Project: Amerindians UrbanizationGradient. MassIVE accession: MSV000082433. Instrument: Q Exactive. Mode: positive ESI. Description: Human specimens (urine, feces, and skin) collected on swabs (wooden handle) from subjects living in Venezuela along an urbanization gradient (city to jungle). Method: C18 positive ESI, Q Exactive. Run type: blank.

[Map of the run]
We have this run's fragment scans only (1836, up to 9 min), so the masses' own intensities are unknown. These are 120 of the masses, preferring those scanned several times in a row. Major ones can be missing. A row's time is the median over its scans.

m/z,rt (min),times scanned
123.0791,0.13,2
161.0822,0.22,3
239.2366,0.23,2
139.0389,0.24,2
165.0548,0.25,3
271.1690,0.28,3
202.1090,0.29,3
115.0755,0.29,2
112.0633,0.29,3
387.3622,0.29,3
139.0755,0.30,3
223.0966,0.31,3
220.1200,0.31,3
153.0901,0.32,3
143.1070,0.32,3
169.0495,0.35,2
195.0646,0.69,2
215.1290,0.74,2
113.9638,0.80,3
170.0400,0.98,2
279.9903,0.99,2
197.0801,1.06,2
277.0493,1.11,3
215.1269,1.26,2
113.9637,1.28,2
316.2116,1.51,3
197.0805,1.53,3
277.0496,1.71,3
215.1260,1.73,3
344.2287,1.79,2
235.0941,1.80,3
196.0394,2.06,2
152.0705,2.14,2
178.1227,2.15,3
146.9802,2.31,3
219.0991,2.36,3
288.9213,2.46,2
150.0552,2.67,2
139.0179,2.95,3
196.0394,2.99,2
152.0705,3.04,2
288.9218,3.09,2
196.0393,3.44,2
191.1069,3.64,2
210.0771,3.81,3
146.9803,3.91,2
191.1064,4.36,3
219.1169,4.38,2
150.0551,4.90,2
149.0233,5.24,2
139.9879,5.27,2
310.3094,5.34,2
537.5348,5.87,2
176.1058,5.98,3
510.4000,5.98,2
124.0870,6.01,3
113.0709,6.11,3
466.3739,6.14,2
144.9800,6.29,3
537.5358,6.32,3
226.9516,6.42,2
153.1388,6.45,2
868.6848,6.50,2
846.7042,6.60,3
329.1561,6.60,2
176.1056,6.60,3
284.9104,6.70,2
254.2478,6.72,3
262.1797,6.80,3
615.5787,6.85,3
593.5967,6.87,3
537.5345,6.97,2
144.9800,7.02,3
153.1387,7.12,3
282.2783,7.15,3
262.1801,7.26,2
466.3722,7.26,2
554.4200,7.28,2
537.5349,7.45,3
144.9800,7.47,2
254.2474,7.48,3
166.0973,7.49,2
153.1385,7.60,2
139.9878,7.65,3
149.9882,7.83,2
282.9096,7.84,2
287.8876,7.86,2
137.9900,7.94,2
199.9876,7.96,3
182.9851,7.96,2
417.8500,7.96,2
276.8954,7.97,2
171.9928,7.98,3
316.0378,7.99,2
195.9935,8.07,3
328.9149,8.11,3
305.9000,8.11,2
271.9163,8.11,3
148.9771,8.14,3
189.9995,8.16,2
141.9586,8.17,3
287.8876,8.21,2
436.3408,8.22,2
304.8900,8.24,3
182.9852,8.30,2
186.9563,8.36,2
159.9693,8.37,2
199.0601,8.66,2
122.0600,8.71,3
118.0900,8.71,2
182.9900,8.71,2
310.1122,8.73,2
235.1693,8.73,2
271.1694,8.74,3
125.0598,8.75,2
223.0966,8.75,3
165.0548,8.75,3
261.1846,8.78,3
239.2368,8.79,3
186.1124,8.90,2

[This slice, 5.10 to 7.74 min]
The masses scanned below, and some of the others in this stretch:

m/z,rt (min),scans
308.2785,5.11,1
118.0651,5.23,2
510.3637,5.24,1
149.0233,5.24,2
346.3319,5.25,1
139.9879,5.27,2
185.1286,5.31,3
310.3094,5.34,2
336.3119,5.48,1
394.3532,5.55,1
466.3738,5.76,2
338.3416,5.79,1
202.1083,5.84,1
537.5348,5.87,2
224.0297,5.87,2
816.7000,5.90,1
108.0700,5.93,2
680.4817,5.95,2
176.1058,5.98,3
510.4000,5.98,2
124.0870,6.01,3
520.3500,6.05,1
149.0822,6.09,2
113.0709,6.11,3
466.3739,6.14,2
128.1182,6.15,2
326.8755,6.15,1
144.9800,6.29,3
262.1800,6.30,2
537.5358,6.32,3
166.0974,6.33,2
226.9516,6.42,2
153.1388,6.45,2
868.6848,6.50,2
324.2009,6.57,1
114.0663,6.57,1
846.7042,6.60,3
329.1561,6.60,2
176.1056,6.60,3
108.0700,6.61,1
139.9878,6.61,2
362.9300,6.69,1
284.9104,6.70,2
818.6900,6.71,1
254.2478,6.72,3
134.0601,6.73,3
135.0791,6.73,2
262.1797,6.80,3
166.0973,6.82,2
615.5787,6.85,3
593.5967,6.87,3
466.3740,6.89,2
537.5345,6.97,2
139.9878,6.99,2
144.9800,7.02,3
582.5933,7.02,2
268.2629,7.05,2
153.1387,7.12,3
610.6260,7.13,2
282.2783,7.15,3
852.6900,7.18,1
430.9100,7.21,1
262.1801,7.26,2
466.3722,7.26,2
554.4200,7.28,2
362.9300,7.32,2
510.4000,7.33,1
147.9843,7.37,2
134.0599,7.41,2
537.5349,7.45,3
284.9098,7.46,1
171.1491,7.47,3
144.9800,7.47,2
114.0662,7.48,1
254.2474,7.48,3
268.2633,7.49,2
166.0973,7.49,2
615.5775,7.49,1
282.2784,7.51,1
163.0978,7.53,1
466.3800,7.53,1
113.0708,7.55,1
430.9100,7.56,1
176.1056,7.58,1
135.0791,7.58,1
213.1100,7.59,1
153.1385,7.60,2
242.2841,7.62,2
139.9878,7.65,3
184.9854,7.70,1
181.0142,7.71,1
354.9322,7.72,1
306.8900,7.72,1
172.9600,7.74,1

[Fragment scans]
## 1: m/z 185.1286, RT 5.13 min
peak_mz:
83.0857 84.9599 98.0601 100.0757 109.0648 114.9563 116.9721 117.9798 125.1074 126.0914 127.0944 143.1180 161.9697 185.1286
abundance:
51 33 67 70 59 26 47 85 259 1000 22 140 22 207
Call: [M+H]+ of C9H16N2O2; best candidate, uncertain: N-[3-(2-oxopyrrolidin-1-yl)propyl]acetamide, CC(=O)NCCCN1CCCC1=O. Confidence 0.66.
Structure candidates for C9H16N2O2 [M+H]+, most likely first:
  N-[3-(2-oxopyrrolidin-1-yl)propyl]acetamide, CC(=O)NCCCN1CCCC1=O: 66%
  other: 34%
Assigned peaks:
  83.0857 C6H11+
  98.0601 C5H8NO+
  100.0757 C5H10NO+
  109.0648 C7H9O+
  125.1074 C7H13N2+
  126.0914 C7H12NO+
  143.1180 C7H15N2O+
  185.1286 C9H17N2O2+ precursor

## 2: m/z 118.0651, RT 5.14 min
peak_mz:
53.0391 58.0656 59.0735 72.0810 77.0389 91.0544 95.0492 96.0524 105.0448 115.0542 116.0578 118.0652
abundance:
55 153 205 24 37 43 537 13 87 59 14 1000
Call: Ion formula C8H8N+; adduct and structure open.

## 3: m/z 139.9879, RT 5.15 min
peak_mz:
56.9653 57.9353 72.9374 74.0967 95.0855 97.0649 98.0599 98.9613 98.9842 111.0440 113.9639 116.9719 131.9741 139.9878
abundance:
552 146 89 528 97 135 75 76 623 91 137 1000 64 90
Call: Reads as inorganic or metal-containing ion. This scan alone may not settle the call. Confidence 0.78.

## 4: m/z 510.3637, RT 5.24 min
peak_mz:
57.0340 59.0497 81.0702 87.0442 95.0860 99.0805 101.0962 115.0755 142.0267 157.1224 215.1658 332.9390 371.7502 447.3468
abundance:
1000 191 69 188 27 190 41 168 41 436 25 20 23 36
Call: Tentative composition C25H52NO9+. Confidence 0.57.
Assigned peaks:
  57.0340 C3H5O+
  59.0497 C3H7O+
  81.0702 C6H9+
  87.0442 C4H7O2+
  99.0805 C6H11O+
  101.0962 C6H13O+
  115.0755 C6H11O2+
  157.1224 C9H17O2+

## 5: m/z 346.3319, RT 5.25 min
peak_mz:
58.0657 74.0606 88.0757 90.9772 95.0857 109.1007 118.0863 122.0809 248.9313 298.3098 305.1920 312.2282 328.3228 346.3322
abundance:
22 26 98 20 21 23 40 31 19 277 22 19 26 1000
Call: Tentatively N,N-bis(2-hydroxyethyl)hexadecan-1-amine oxide, CCCCCCCCCCCCCCCC[N+]([O-])(CCO)CCO or a related isomer (C20H43NO3, [M+H]+). Confidence 0.59.
Assigned peaks:
  58.0657 C3H8N+
  74.0606 C3H8NO+
  88.0757 C4H10NO+
  95.0857 C7H11+
  109.1007 C8H13+
  118.0863 C5H12NO2+
  122.0809 C4H12NO3+
  298.3098 C19H40NO+
  346.3322 C20H44NO3+ precursor

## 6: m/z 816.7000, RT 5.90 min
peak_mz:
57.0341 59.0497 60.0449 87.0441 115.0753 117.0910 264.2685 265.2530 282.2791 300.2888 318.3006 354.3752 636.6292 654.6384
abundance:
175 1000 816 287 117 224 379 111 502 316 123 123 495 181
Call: Fragments with one fitting formula: 117.0910 C6H13O2+, 115.0753 C6H11O2+, 87.0441 C4H7O2+, 60.0449 C2H6NO+, 59.0497 C3H7O+, 57.0341 C3H5O+.

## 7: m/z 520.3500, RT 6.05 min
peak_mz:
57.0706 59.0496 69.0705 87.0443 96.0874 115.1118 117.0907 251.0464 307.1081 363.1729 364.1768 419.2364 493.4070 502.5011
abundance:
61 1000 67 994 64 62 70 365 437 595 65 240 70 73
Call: Fragments with one fitting formula: 115.1118 C7H15O+, 87.0443 C4H7O2+, 69.0705 C5H9+, 59.0496 C3H7O+, 57.0706 C4H9+.

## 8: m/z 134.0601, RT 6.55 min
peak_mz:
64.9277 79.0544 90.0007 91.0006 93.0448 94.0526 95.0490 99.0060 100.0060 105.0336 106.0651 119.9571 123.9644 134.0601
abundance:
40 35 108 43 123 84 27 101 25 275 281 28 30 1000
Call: Likely formula C8H7NO ([M+H]+, ion C8H8NO+). Confidence 0.72.
Structure candidates for C8H7NO [M+H]+, most likely first:
  2-Oxindole, O=C1Cc2ccccc2N1: 31%
  Isoindolin-1-one, OC1=NCc2ccccc21: 10%
  3-hydroxyindole, Oc1c[nH]c2ccccc12: 9%
  other: 50%
Assigned peaks:
  79.0544 C6H7+
  105.0336 C7H5O+
  106.0651 C7H8N+

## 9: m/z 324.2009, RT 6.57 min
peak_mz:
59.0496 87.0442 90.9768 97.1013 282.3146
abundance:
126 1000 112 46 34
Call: Likely formula C14H26O7 ([M+NH4]+, ion C14H30NO7+). Confidence 0.74.
Assigned peaks:
  59.0496 C3H7O+
  87.0442 C4H7O2+
  97.1013 C7H13+

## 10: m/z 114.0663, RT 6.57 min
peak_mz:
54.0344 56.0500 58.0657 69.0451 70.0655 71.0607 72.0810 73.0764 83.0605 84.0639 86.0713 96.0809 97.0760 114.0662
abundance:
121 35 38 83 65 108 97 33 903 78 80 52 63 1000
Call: Likely formula C4H7N3O ([M+H]+, ion C4H8N3O+).

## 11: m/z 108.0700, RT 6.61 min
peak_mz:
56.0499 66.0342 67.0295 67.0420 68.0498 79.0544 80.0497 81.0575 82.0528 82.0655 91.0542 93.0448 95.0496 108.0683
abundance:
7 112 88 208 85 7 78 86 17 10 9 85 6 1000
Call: Fragments with one fitting formula: 93.0448 C5H5N2+, 80.0497 C5H6N+, 68.0498 C4H6N+, 67.0295 C3H3N2+, 66.0342 C4H4N+.

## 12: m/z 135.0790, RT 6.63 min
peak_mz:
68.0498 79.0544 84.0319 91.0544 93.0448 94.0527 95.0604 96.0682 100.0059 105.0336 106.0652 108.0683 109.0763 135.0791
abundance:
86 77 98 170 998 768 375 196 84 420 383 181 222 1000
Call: Losses from the precursor: HCN to 108.0683. Fragments with one fitting formula: 106.0652 C7H8N+, 95.0604 C5H7N2+, 93.0448 C5H5N2+, 91.0544 C7H7+, 79.0544 C6H7+, 68.0498 C4H6N+.

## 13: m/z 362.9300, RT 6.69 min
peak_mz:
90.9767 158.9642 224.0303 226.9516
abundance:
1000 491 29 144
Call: Reads as salt cluster ion. Confidence 0.97.

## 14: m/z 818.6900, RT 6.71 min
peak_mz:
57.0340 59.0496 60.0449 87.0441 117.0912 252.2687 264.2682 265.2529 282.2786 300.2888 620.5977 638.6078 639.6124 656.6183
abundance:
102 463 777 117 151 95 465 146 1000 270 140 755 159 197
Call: Fragments with one fitting formula: 117.0912 C6H13O2+, 87.0441 C4H7O2+, 60.0449 C2H6NO+, 59.0496 C3H7O+, 57.0340 C3H5O+.

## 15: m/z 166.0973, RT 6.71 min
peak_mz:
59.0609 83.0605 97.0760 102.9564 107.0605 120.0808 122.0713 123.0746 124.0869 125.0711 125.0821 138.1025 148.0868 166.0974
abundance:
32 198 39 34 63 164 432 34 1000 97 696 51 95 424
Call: Likely formula C8H11N3O ([M+H]+, ion C8H12N3O+). Confidence 0.88.
Structure candidates for C8H11N3O [M+H]+, most likely first:
  N-(2,5-dimethylpyrimidin-4-yl)acetamide, CC(=O)Nc1nc(C)ncc1C (in silico): 9%
  CC(=O)Nc1cnc(C)nc1C (in silico): 4%
  CC(=O)Nc1nc(C)cnc1C (in silico): 4%
  other: 83%
Assigned peaks:
  83.0605 C4H7N2+
  107.0605 C6H7N2+
  122.0713 C6H8N3+
  124.0869 C6H10N3+
  125.0711 C6H9N2O+
  138.1025 C7H12N3+
  148.0868 C8H10N3+
  166.0974 C8H12N3O+ precursor

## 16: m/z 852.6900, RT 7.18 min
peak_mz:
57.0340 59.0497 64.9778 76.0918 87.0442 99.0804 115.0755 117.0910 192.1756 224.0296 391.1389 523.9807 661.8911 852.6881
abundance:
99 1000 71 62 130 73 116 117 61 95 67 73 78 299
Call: Likely the lipid HexCer 42:0;O3 (C48H95NO9, [M+Na]+). Another ion of the same compound would help confirm this. Confidence 0.86.
Assigned peaks:
  57.0340 C3H5O+
  59.0497 C3H7O+
  87.0442 C4H7O2+
  99.0804 C6H11O+
  115.0755 C6H11O2+
  117.0910 C6H13O2+
  192.1756 C13H22N+
  852.6881 C48H95NNaO9+ precursor

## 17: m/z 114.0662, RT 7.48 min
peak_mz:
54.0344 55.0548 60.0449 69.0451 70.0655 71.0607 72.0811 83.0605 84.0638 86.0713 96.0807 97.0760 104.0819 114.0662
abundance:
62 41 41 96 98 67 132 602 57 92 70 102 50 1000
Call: Likely formula C4H7N3O ([M+H]+, ion C4H8N3O+).

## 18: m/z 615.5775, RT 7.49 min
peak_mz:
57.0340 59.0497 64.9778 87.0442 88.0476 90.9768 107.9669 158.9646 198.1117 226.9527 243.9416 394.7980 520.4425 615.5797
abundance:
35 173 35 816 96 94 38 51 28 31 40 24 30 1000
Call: Reads as inorganic or metal-containing ion. This scan alone may not settle the call. Confidence 0.77.

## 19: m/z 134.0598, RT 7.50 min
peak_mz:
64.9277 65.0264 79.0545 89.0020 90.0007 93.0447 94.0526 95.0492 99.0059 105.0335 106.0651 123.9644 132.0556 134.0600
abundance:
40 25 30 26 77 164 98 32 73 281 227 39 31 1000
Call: Likely formula C8H7NO ([M+H]+, ion C8H8NO+).

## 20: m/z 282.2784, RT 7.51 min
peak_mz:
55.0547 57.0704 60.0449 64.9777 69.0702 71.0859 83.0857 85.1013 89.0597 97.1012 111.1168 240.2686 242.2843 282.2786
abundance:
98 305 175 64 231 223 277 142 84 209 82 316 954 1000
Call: Tentative composition C18H36NO+. Possibly formed in the source. Confidence 0.61.
Assigned peaks:
  55.0547 C4H7+
  57.0704 C4H9+
  60.0449 C2H6NO+
  69.0702 C5H9+
  71.0859 C5H11+
  83.0857 C6H11+
  85.1013 C6H13+
  97.1012 C7H13+
  111.1168 C8H15+
  240.2686 C16H34N+
  282.2786 C18H36NO+ precursor

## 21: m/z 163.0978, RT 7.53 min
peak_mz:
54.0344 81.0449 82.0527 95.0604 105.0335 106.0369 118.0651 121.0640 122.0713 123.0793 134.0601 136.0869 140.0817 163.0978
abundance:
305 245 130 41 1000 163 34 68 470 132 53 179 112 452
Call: Ion formula C8H11N4+; adduct and structure open. Confidence 0.97.
Assigned peaks:
  54.0344 C3H4N+
  81.0449 C4H5N2+
  95.0604 C5H7N2+
  122.0713 C6H8N3+
  123.0793 C6H9N3+•
  136.0869 C7H10N3+
  163.0978 C8H11N4+ precursor

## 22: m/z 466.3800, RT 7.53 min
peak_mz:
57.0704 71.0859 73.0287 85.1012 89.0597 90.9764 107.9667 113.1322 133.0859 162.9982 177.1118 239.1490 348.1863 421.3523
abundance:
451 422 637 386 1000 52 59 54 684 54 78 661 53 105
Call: Fragments with one fitting formula: 133.0859 C6H13O3+, 113.1322 C8H17+, 89.0597 C4H9O2+, 85.1012 C6H13+, 73.0287 C3H5O2+, 71.0859 C5H11+, 57.0704 C4H9+.

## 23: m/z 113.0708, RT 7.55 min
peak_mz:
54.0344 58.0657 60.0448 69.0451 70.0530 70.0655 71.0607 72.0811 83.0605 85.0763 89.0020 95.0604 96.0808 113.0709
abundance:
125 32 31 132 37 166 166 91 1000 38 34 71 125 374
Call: Likely formula C5H8N2O ([M+H]+, ion C5H9N2O+). Confidence 0.77.
Assigned peaks:
  54.0344 C3H4N+
  69.0451 C3H5N2+
  70.0655 C4H8N+
  71.0607 C3H7N2+
  83.0605 C4H7N2+
  95.0604 C5H7N2+
  113.0709 C5H9N2O+ precursor

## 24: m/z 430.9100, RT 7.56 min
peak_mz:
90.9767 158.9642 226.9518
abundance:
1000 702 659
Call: Reads as salt cluster ion. Confidence 0.80.

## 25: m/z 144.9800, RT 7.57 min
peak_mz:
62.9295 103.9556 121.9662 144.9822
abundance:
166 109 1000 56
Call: Reads as inorganic or metal-containing ion. This scan alone may not settle the call. Confidence 0.78.

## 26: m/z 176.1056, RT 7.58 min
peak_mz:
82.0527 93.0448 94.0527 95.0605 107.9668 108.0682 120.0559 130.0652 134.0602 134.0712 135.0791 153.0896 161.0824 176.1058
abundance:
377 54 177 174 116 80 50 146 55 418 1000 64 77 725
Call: Fragments with one fitting formula: 161.0824 C8H9N4+, 134.0712 C7H8N3+, 130.0652 C9H8N+.

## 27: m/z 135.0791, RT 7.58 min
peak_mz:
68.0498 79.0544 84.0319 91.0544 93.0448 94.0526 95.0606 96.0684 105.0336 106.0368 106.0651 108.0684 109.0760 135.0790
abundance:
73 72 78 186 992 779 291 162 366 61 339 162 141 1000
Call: Losses from the precursor: HCN to 108.0684. Fragments with one fitting formula: 106.0651 C7H8N+, 95.0606 C5H7N2+, 93.0448 C5H5N2+, 91.0544 C7H7+, 79.0544 C6H7+, 68.0498 C4H6N+.

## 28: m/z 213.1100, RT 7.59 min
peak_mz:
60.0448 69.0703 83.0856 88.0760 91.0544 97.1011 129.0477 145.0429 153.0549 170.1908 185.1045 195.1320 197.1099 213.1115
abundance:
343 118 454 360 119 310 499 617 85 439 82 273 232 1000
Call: Fragments with one fitting formula: 153.0549 C8H9O3+, 97.1011 C7H13+, 88.0760 C4H10NO+, 83.0856 C6H11+, 69.0703 C5H9+, 60.0448 C2H6NO+.

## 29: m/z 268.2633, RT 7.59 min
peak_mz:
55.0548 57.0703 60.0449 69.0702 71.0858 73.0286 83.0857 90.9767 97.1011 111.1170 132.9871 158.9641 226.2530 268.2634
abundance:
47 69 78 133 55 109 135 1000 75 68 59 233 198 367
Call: Tentative composition C17H34NO+. This scan alone may not settle the call. Some main peaks are unassigned, so the spectrum may be mixed.

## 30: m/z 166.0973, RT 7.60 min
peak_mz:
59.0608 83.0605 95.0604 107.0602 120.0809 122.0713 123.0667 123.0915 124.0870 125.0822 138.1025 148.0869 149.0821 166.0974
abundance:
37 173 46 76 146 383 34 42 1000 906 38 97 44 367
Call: Likely formula C8H11N3O ([M+H]+, ion C8H12N3O+). Confidence 0.87.
Structure candidates for C8H11N3O [M+H]+, most likely first:
  N-[(2-methylpyrimidin-4-yl)methyl]acetamide, CC(=O)NCc1ccnc(C)n1: 5%
  CC(=O)Cc1cnc(C)nc1N (in silico): 5%
  Cc1ncc(CCC=O)c(N)n1 (in silico): 3%
  other: 87%
Assigned peaks:
  83.0605 C4H7N2+
  95.0604 C5H7N2+
  107.0602 C6H7N2+
  122.0713 C6H8N3+
  123.0915 C7H11N2+
  124.0870 C6H10N3+
  148.0869 C8H10N3+
  166.0974 C8H12N3O+ precursor

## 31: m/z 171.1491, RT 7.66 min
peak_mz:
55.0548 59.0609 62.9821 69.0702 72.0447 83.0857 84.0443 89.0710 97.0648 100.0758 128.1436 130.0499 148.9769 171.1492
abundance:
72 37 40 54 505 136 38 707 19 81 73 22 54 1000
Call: Tentatively 3-Cyclohexyl-1,1-dimethylurea, CN(C)C(=O)NC1CCCCC1 or a related isomer (C9H18N2O, [M+H]+). Confidence 0.57.
Structure candidates for C9H18N2O [M+H]+, most likely first:
  3-Cyclohexyl-1,1-dimethylurea, CN(C)C(=O)NC1CCCCC1: 45%
  other: 55%
Assigned peaks:
  55.0548 C4H7+
  59.0609 C2H7N2+
  69.0702 C5H9+
  72.0447 C3H6NO+
  83.0857 C6H11+
  84.0443 C4H6NO+
  89.0710 C3H9N2O+
  100.0758 C5H10NO+
  128.1436 C8H18N+
  171.1492 C9H19N2O+ precursor

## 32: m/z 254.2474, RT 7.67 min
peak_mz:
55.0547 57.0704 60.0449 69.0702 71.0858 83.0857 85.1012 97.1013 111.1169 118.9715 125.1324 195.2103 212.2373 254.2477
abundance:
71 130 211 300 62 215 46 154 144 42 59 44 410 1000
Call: Likely formula C16H31NO ([M+H]+, ion C16H32NO+). Confidence 0.81.
Assigned peaks:
  55.0547 C4H7+
  57.0704 C4H9+
  60.0449 C2H6NO+
  69.0702 C5H9+
  71.0858 C5H11+
  83.0857 C6H11+
  85.1012 C6H13+
  97.1013 C7H13+
  111.1169 C8H15+
  125.1324 C9H17+
  195.2103 C14H27+
  212.2373 C14H30N+
  254.2477 C16H32NO+ precursor

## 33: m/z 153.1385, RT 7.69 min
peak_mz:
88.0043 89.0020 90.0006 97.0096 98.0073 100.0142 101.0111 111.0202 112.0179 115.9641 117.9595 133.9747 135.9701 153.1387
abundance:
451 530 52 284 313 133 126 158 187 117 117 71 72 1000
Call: Ion formula C9H17N2+; adduct and structure open. This scan alone may not settle the call. Some main peaks are unassigned, so the spectrum may be mixed.

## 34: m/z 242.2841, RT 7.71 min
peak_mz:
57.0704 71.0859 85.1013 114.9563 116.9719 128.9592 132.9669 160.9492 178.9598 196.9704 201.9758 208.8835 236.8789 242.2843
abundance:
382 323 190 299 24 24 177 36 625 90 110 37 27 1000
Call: Ion formula C16H36N+; adduct and structure open.

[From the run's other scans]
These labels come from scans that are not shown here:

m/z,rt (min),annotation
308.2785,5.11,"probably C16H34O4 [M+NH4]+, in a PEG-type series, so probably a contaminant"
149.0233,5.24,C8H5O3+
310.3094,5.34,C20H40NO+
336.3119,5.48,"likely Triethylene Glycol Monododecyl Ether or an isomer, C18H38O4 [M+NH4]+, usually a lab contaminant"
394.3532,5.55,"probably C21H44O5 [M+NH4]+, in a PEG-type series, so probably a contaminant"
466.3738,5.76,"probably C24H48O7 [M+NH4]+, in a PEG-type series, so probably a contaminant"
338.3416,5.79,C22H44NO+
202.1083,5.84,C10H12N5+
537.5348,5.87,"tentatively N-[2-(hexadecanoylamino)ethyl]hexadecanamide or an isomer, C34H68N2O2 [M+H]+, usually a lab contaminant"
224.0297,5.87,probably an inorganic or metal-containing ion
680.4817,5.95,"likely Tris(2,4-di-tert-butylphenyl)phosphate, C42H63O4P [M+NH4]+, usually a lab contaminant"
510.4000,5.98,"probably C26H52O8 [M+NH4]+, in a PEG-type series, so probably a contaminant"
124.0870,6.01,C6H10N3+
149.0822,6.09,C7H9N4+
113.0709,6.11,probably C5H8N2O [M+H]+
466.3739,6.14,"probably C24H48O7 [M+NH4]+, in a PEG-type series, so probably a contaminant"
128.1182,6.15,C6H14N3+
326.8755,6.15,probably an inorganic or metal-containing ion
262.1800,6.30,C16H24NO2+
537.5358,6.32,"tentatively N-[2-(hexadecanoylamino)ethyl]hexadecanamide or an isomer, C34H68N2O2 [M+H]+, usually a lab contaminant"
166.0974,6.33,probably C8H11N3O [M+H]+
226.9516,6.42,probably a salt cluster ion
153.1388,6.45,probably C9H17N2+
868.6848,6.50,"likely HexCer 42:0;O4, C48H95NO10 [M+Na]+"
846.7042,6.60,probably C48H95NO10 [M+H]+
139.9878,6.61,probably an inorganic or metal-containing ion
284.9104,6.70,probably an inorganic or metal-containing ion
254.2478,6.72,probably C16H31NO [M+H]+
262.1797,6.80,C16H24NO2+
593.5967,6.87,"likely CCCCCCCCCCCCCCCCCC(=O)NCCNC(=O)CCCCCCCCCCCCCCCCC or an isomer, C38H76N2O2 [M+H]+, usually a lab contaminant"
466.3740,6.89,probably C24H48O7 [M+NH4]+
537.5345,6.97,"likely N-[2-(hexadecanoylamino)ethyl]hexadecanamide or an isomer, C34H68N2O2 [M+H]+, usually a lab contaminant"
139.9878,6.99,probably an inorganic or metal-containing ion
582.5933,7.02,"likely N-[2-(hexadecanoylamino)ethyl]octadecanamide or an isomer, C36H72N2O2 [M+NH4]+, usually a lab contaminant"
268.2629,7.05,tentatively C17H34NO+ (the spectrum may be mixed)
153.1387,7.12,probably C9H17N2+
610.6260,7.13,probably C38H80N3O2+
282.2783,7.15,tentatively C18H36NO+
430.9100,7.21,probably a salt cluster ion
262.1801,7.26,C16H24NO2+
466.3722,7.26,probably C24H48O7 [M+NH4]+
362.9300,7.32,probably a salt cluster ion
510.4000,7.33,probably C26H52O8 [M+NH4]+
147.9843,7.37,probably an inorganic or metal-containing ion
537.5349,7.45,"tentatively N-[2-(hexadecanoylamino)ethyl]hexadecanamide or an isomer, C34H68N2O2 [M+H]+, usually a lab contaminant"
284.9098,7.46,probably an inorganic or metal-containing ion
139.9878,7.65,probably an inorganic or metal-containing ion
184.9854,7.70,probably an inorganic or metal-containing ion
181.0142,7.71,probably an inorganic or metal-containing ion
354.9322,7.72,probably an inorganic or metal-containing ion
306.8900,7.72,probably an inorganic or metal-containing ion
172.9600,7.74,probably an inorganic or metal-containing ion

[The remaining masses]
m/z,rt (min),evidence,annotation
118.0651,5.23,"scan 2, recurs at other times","probably C8H8N+ (perhaps background, or a peak's tail)"
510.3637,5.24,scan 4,tentatively C25H52NO9+
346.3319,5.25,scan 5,"tentatively N,N-bis(2-hydroxyethyl)hexadecan-1-amine oxide or an isomer, C20H43NO3 [M+H]+, usually a lab contaminant"
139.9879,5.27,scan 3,probably an inorganic or metal-containing ion
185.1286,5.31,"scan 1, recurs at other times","tentatively N-[3-(2-oxopyrrolidin-1-yl)propyl]acetamide, C9H16N2O2 [M+H]+ (perhaps background, or a peak's tail)"
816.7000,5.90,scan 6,not assigned
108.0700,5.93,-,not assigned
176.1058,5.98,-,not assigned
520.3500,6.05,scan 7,not assigned
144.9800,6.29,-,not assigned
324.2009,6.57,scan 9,probably C14H26O7 [M+NH4]+
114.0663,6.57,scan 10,probably C4H7N3O [M+H]+
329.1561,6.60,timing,probably [M+Na]+ of the molecule that gives 324.2009 (C14H26O7)
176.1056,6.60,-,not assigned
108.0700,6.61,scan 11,not assigned
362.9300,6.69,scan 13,probably a salt cluster ion
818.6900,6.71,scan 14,not assigned
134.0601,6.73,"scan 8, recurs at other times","probably C8H7NO [M+H]+ (perhaps background, or a peak's tail)"
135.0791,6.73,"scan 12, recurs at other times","not assigned (perhaps background, or a peak's tail)"
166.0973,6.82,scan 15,probably C8H11N3O [M+H]+
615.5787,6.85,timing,"probably [M+Na]+ of the molecule that gives 593.5967 (C38H76N2O2), usually a lab contaminant"
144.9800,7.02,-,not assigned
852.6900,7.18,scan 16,"likely HexCer 42:0;O3, C48H95NO9 [M+Na]+"
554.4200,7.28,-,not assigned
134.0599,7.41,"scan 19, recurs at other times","probably C8H7NO [M+H]+ (perhaps background, or a peak's tail)"
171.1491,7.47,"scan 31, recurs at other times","tentatively 3-Cyclohexyl-1,1-dimethylurea or an isomer, C9H18N2O [M+H]+ (perhaps background, or a peak's tail)"
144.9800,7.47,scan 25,probably an inorganic or metal-containing ion
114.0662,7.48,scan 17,probably C4H7N3O [M+H]+
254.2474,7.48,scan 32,probably C16H31NO [M+H]+
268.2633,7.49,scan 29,tentatively C17H34NO+ (the spectrum may be mixed)
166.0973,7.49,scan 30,probably C8H11N3O [M+H]+
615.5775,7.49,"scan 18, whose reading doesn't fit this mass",not assigned
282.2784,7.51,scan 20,tentatively C18H36NO+
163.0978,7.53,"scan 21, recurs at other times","C8H11N4+ (perhaps background, or a peak's tail)"
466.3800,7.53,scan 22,not assigned
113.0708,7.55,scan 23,probably C5H8N2O [M+H]+
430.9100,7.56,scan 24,probably a salt cluster ion
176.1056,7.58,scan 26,not assigned
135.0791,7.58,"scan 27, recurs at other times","not assigned (perhaps background, or a peak's tail)"
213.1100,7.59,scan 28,not assigned
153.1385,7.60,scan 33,probably C9H17N2+ (the spectrum may be mixed)
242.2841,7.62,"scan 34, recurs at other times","probably C16H36N+ (perhaps background, or a peak's tail)"

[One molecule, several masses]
- At 6.57 min, 2 masses probably come from one molecule, C14H26O7: 324.2009 [M+NH4]+ and 329.1561 [M+Na]+.
- At 6.87 min, 2 masses probably come from one molecule, likely CCCCCCCCCCCCCCCCCC(=O)NCCNC(=O)CCCCCCCCCCCCCCCCC or an isomer (C38H76N2O2), usually a lab contaminant: 593.5967 [M+H]+ and 615.5787 [M+Na]+.